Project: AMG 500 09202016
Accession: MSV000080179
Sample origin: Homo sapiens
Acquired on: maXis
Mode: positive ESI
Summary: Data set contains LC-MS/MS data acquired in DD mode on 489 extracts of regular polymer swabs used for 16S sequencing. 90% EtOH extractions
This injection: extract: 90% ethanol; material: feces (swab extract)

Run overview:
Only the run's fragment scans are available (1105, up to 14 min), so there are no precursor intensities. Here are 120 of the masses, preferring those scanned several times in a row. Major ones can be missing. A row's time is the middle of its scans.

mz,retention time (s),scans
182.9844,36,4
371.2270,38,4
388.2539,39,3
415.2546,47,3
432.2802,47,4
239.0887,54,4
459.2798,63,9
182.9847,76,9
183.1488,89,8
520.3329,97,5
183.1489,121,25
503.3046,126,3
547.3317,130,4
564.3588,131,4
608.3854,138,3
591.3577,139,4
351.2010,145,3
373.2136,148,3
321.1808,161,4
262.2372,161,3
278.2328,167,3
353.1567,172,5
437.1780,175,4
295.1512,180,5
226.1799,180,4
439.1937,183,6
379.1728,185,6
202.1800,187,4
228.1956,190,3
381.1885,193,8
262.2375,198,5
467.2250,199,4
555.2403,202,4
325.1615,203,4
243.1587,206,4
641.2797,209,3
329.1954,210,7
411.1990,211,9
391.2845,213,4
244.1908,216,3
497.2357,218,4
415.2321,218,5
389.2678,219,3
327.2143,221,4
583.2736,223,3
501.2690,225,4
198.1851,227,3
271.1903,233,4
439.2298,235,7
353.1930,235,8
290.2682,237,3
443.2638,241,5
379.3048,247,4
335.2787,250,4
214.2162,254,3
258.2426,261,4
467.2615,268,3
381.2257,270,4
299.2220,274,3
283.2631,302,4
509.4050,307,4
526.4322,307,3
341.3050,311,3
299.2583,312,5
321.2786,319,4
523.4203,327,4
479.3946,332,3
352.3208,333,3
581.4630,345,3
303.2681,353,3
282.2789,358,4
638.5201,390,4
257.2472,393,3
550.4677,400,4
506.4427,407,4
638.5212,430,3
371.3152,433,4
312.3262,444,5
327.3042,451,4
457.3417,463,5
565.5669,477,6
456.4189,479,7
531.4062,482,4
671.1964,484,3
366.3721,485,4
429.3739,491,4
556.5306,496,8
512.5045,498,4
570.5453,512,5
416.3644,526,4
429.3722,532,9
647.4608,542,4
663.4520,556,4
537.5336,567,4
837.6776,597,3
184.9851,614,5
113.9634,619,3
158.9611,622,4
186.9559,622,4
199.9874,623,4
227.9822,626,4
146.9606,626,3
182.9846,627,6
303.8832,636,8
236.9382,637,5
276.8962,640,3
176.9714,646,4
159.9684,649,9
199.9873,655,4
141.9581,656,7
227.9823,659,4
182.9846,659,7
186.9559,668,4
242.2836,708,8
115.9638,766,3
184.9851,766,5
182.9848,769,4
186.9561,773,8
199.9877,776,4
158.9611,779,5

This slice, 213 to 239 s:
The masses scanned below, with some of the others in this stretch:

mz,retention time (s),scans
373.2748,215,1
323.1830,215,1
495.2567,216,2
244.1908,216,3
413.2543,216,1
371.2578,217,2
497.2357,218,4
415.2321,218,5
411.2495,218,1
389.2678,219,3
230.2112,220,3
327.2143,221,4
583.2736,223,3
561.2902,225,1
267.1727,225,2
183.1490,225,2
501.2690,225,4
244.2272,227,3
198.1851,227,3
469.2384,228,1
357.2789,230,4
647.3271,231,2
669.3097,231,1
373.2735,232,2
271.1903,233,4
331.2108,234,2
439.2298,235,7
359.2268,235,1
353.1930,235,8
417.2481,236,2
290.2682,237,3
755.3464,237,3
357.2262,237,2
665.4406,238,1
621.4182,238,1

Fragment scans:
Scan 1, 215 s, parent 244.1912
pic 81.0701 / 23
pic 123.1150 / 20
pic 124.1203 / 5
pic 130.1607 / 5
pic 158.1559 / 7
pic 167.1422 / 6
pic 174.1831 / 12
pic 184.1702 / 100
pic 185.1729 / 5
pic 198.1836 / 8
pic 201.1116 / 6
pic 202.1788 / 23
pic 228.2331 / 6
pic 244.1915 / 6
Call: Best ion formula, uncertain: C13H26NO3+. This scan alone may not settle the call. (p = 0.81).
Chance of each structure for C13H25NO3 [M+H]+:
- 11-acetamidoundecanoic acid, CC(=O)NCCCCCCCCCCC(=O)O (13%)
- none of these (87%)
Peaks:
- 244.1915 = C13H26NO3+ precursor
- 202.1788 = C11H24NO2+ (loss of C2H2O)
- 184.1702 = C11H22NO+ (loss of C2H4O2)
- 167.1422 = C11H19O+ (loss of C2H7NO2)
- 81.0701 = C6H9+

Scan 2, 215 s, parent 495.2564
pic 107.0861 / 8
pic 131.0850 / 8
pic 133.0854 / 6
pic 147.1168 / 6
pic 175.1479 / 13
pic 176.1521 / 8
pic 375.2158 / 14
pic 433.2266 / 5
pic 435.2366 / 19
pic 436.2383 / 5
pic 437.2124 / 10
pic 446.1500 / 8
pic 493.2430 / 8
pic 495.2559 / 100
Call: Best ion formula, uncertain: C24H40NaO9+. (p = 0.69).
Peaks:
- 495.2559 = C24H40NaO9+ precursor
- 437.2124 = C21H34NaO8+ (loss of C3H6O)
- 175.1479 = C13H19+
- 147.1168 = C11H15+
- 133.0854 = C6H13O3+
- 131.0850 = C10H11+
- 107.0861 = C8H11+

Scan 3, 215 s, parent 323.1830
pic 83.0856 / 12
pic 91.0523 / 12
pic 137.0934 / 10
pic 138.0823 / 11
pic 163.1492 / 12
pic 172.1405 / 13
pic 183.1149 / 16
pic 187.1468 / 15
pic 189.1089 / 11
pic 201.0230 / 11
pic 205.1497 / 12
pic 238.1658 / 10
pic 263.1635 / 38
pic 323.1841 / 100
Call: Best ion formula, uncertain: C16H28NaO5+.

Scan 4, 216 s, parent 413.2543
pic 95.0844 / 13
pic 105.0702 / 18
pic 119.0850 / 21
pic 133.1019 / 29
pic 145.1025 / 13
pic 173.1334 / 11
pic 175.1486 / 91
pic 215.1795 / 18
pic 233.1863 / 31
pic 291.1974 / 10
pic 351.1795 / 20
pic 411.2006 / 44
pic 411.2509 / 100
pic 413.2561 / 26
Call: Likely formula C22H36O7 ([M+H]+, ion C22H37O7+). This scan alone may not settle the call. (p = 0.83).
Peaks:
- 413.2561 = C22H37O7+ precursor
- 351.1795 = C19H27O6+
- 215.1795 = C16H23+
- 175.1486 = C13H19+
- 173.1334 = C13H17+
- 133.1019 = C10H13+
- 119.0850 = C9H11+
- 105.0702 = C8H9+
- 95.0844 = C7H11+

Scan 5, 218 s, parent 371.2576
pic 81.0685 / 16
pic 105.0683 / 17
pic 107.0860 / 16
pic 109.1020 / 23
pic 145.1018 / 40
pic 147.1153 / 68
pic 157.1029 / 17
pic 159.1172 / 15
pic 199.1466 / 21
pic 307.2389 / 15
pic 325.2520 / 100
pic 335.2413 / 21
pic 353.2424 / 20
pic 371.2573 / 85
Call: Composition C24H35O3+; not identified further. This scan alone may not settle the call.

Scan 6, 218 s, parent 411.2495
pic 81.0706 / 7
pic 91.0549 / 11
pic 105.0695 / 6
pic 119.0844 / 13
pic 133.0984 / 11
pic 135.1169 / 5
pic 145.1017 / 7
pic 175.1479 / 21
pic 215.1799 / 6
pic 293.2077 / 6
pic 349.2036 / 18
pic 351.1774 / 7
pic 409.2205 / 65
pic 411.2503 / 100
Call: Best ion formula, uncertain: C24H36NaO4+. This scan alone may not settle the call.

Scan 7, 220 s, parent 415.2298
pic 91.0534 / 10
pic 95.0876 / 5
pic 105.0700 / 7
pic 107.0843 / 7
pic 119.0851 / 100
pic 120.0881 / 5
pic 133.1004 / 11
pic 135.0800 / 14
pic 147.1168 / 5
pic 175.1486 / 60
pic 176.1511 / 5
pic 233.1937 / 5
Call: Likely formula C21H34O8 ([M+H]+, ion C21H35O8+). This scan alone may not settle the call. (p = 0.80).
Peaks:
- 175.1486 = C13H19+
- 147.1168 = C11H15+
- 135.0800 = C9H11O+
- 133.1004 = C10H13+
- 119.0851 = C9H11+
- 107.0843 = C8H11+
- 105.0700 = C8H9+
- 91.0534 = C7H7+

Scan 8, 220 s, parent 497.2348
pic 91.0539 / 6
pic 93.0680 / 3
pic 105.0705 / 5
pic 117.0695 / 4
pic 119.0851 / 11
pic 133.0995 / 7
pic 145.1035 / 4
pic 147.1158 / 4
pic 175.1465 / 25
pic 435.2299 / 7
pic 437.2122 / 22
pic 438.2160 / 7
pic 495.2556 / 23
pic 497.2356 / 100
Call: Best ion formula, uncertain: C23H38NaO10+. (p = 0.68).
Peaks:
- 497.2356 = C23H38NaO10+ precursor
- 437.2122 = C21H34NaO8+ (loss of C2H4O2)
- 147.1158 = C11H15+
- 119.0851 = C9H11+
- 117.0695 = C9H9+
- 105.0705 = C8H9+
- 91.0539 = C7H7+

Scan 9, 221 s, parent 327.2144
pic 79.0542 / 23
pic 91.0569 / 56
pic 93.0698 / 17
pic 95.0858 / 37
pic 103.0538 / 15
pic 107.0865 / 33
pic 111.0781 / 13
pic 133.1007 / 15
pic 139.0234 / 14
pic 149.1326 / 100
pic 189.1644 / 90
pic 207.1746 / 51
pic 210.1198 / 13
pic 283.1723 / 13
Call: Likely formula C18H30O5 ([M+H]+, ion C18H31O5+). This scan alone may not settle the call. (p = 0.72).
Peaks:
- 207.1746 = C14H23O+
- 189.1644 = C14H21+
- 149.1326 = C11H17+
- 133.1007 = C10H13+
- 103.0538 = C8H7+
- 95.0858 = C7H11+
- 93.0698 = C7H9+
- 79.0542 = C6H7+

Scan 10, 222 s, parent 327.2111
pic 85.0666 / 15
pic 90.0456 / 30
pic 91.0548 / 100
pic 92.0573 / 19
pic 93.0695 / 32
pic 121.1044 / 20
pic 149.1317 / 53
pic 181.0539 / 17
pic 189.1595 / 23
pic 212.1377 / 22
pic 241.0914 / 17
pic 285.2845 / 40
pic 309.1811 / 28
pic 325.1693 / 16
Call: By mass alone: 149.1317 C11H17+, 93.0695 C7H9+, 91.0548 C7H7+. Often a marker: 91.0548 (benzyl or tropylium); isomers are possible.

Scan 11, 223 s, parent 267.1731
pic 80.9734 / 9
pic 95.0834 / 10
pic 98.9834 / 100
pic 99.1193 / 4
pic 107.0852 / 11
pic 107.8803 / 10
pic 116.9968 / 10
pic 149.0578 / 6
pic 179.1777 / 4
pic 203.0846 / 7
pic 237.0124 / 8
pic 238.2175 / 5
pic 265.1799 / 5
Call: Likely formula C12H27O4P ([M+H]+, ion C12H28O4P+). (p = 0.79). Likely class: Organic phosphoric acids and derivatives. This scan alone may not settle the call.
Chance of each structure for C12H27O4P [M+H]+:
- Tributyl phosphate, CCCCOP(=O)(OCCCC)OCCCC (20%)
- Triisobutyl phosphate, CC(C)COP(=O)(OCC(C)C)OCC(C)C (3%)
- none of these (77%)
Peaks:
- 107.0852 = C8H11+
- 98.9834 = H4O4P+
- 80.9734 = H2O3P+

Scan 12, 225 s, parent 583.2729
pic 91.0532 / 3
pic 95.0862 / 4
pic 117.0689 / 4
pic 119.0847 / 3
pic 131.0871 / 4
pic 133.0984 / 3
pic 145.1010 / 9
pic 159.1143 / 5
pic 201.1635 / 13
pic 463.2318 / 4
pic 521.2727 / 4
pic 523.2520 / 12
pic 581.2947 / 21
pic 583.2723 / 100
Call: Best ion formula, uncertain: C27H44NaO12+. This scan alone may not settle the call. (p = 0.84).
Peaks:
- 583.2723 = C27H44NaO12+ precursor
- 521.2727 = C26H42NaO9+ (loss of CH2O3)
- 201.1635 = C15H21+
- 145.1010 = C11H13+
- 119.0847 = C9H11+
- 117.0689 = C9H9+
- 95.0862 = C7H11+
- 91.0532 = C7H7+

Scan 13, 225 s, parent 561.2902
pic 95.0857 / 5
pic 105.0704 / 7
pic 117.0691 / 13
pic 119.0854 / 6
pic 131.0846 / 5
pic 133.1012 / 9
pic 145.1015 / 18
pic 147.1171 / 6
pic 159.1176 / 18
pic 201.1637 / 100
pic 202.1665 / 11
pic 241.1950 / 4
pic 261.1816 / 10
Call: By mass alone: 159.1176 C12H15+, 147.1171 C11H15+, 145.1015 C11H13+, 133.1012 C10H13+, 119.0854 C9H11+, 117.0691 C9H9+, 105.0704 C8H9+, 95.0857 C7H11+.

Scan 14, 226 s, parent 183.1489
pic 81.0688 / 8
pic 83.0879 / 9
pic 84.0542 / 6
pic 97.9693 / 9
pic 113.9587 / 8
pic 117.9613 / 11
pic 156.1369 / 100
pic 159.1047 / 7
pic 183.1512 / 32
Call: Composition C10H19N2O+; not identified further. This scan alone may not settle the call.

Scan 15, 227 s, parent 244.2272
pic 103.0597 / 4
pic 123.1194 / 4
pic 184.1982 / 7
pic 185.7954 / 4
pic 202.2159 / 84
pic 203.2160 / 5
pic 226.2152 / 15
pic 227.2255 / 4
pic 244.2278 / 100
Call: Best ion formula, uncertain: C14H30NO2+. This scan alone may not settle the call. (p = 0.89).
Peaks:
- 244.2278 = C14H30NO2+ precursor
- 226.2152 = C14H28NO+ (loss of H2O)
- 202.2159 = C12H28NO+ (loss of C2H2O)

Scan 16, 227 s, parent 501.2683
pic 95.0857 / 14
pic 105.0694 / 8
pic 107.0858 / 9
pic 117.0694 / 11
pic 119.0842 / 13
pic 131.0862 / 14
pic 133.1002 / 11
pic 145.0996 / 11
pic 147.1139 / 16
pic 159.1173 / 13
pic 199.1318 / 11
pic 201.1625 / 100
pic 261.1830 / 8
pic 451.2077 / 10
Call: Likely formula C25H40O10 ([M+H]+, ion C25H41O10+). (p = 0.77).
Peaks:
- 261.1830 = C17H25O2+
- 201.1625 = C15H21+
- 199.1318 = C11H19O3+
- 159.1173 = C12H15+
- 133.1002 = C10H13+
- 131.0862 = C10H11+
- 117.0694 = C9H9+
- 107.0858 = C8H11+
- 105.0694 = C8H9+
- 95.0857 = C7H11+

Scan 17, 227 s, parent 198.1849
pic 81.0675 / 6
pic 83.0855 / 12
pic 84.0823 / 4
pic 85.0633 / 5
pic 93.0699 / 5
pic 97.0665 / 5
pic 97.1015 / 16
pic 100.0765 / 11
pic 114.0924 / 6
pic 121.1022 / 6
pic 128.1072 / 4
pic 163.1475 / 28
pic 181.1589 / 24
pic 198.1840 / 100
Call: Composition C12H24NO+; not identified further. (p = 1.00).
Peaks:
- 198.1840 = C12H24NO+ precursor
- 181.1589 = C12H21O+ (loss of NH3)
- 163.1475 = C12H19+ (loss of H2O + NH3)
- 128.1072 = C7H14NO+ (loss of C5H10)
- 100.0765 = C5H10NO+ (loss of C7H14)
- 97.1015 = C7H13+
- 93.0699 = C7H9+
- 83.0855 = C6H11+

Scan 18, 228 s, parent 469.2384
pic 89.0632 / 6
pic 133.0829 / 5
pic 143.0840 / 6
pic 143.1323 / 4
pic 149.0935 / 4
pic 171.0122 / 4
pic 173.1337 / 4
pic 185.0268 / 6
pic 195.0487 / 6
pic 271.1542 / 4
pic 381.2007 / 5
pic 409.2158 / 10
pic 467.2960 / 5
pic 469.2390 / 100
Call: Best ion formula, uncertain: C26H38NaO4S+. Another ion of the same compound would help confirm this.

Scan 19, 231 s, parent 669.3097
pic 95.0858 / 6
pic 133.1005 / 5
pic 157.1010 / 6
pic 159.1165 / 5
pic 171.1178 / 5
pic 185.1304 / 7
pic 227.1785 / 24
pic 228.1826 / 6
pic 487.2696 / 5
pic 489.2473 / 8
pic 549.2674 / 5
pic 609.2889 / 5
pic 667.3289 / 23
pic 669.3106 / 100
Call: Best ion formula, uncertain: C31H50NaO14+. This scan alone may not settle the call. (p = 0.67).
Peaks:
- 669.3106 = C31H50NaO14+ precursor
- 489.2473 = C25H38NaO8+
- 487.2696 = C28H39O7+
- 227.1785 = C17H23+
- 159.1165 = C12H15+
- 157.1010 = C12H13+
- 133.1005 = C10H13+
- 95.0858 = C7H11+

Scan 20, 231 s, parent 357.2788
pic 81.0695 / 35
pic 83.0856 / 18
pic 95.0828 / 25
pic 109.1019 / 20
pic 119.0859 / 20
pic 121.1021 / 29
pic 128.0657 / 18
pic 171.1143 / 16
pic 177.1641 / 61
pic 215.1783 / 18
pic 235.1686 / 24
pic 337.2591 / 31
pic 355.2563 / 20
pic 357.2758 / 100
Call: Best ion formula, uncertain: C24H37O2+.

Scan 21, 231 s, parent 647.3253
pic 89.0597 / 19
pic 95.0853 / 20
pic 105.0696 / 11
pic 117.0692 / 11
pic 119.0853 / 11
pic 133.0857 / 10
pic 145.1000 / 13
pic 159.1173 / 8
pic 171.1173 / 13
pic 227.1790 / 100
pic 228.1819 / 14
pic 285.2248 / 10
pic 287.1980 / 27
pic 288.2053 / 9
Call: Best ion formula, uncertain: C31H51O14+. Another ion of the same compound would help confirm this. (p = 0.52).
Peaks:
- 227.1790 = C17H23+
- 171.1173 = C13H15+
- 159.1173 = C12H15+
- 145.1000 = C11H13+
- 133.0857 = C6H13O3+
- 119.0853 = C9H11+
- 117.0692 = C9H9+
- 105.0696 = C8H9+
- 95.0853 = C7H11+
- 89.0597 = C4H9O2+

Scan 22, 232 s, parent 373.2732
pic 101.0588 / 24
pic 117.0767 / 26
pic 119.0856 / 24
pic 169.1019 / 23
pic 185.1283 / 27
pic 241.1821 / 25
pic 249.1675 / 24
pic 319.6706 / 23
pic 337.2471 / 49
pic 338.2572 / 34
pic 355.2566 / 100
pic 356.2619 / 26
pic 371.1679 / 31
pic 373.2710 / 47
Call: Best ion formula, uncertain: C24H37O3+. Much of the strong signal is not assigned to this ion.

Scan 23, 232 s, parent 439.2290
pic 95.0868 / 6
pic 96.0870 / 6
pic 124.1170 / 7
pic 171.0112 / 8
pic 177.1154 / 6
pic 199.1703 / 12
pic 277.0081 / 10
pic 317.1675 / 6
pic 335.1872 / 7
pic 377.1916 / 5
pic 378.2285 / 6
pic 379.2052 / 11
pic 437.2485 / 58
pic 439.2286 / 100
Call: Best ion formula, uncertain: C21H36NaO8+. This scan alone may not settle the call.

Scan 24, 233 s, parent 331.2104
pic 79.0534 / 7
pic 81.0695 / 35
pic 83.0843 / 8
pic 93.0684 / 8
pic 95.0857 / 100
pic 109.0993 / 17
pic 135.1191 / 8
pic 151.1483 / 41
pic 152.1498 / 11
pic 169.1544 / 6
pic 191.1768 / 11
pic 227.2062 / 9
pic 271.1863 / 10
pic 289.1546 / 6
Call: Best ion formula, uncertain: C17H31O6+. (p = 0.68).
Peaks:
- 151.1483 = C11H19+
- 95.0857 = C7H11+
- 81.0695 = C6H9+
- 79.0534 = C6H7+

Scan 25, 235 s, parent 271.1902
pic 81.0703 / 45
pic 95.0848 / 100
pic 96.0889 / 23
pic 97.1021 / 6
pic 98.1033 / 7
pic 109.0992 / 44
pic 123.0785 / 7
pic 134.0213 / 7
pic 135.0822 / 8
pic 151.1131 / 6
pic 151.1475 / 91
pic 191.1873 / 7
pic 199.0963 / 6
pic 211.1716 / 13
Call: Likely formula C15H26O4 ([M+H]+, ion C15H27O4+). This scan alone may not settle the call. (p = 0.84).
Peaks:
- 199.0963 = C10H15O4+ (loss of C5H12)
- 151.1475 = C11H19+
- 97.1021 = C7H13+
- 95.0848 = C7H11+
- 81.0703 = C6H9+

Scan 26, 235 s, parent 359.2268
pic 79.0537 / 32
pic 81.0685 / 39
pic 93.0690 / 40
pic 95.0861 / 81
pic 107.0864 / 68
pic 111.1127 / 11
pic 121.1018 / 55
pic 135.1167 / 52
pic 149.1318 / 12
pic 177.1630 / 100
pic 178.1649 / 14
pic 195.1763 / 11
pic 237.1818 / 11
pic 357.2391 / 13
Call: By mass alone: 149.1318 C11H17+, 135.1167 C10H15+, 121.1018 C9H13+, 107.0864 C8H11+, 95.0861 C7H11+, 93.0690 C7H9+, 79.0537 C6H7+.

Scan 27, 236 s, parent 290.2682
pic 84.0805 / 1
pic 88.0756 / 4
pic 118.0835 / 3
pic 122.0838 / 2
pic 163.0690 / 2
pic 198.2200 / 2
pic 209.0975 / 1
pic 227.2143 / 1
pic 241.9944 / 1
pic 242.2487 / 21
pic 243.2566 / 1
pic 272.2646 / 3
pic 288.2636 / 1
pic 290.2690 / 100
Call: Likely formula C16H35NO3 ([M+H]+, ion C16H36NO3+). This scan alone may not settle the call. (p = 0.81).
Peaks:
- 290.2690 = C16H36NO3+ precursor
- 242.2487 = C15H32NO+ (loss of CH4O2)
- 198.2200 = C13H28N+ (loss of C3H8O3)
- 88.0756 = C4H10NO+
- 84.0805 = C5H10N+

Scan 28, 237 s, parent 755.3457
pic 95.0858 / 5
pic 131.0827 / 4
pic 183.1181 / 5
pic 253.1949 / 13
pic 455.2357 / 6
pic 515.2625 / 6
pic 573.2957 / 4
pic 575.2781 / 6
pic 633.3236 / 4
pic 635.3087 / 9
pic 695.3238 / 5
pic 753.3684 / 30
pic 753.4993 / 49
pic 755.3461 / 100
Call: Precursor loses C2H4O2 to 695.3238, C6H12O6 to 575.2781. By mass alone: 95.0858 C7H11+.

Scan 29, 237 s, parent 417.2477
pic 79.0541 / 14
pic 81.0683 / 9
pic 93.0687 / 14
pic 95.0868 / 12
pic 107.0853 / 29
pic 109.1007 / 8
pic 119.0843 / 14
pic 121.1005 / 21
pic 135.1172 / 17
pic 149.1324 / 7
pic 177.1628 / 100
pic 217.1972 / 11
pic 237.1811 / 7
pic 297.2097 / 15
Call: Best ion formula, uncertain: C21H37O8+. Another ion of the same compound would help confirm this. (p = 0.81).
Peaks:
- 177.1628 = C13H21+
- 149.1324 = C11H17+
- 135.1172 = C10H15+
- 121.1005 = C9H13+
- 109.1007 = C8H13+
- 107.0853 = C8H11+
- 93.0687 = C7H9+
- 79.0541 = C6H7+

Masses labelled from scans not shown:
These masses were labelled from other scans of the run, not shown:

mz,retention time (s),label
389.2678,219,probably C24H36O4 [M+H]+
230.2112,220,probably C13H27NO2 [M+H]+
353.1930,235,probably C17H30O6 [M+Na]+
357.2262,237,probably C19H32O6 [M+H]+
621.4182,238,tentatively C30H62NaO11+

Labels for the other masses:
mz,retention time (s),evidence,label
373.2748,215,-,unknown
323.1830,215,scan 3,tentatively C16H28NaO5+
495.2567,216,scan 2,tentatively C24H40NaO9+
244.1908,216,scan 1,tentatively C13H26NO3+
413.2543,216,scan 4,probably C22H36O7 [M+H]+
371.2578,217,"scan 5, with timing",probably [M+H-H2O]+ of the molecule that gives 389.2678 (C24H36O4)
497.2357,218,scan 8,tentatively C23H38NaO10+
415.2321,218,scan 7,probably C21H34O8 [M+H]+
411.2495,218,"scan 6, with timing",probably [M+Na]+ of the molecule that gives 389.2678 (C24H36O4)
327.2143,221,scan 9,probably C18H30O5 [M+H]+
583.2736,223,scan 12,tentatively C27H44NaO12+
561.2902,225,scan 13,unknown
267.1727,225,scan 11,probably C12H27O4P [M+H]+
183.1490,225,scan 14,probably C10H19N2O+
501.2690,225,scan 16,probably C25H40O10 [M+H]+
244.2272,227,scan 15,tentatively C14H30NO2+
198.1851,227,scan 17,C12H24NO+
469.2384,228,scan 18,tentatively C26H38NaO4S+
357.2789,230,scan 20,tentatively C24H37O2+
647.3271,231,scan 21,tentatively C31H51O14+
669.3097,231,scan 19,tentatively C31H50NaO14+
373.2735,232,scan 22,tentatively C24H37O3+ (the spectrum may be mixed)
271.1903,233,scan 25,probably C15H26O4 [M+H]+
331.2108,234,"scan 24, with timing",probably [M+H]+ of the molecule that gives 353.1930 (C17H30O6)
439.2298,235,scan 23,tentatively C21H36NaO8+
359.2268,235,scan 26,unknown
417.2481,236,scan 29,tentatively C21H37O8+
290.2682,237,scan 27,probably C16H35NO3 [M+H]+
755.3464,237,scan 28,unknown
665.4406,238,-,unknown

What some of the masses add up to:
- At 219 s, 3 masses probably come from one molecule, C24H36O4: 389.2678 [M+H]+, 411.2495 [M+Na]+ and 371.2578 [M+H-H2O]+.
- At 235 s, 2 masses probably come from one molecule, C17H30O6: 353.1930 [M+Na]+ and 331.2108 [M+H]+.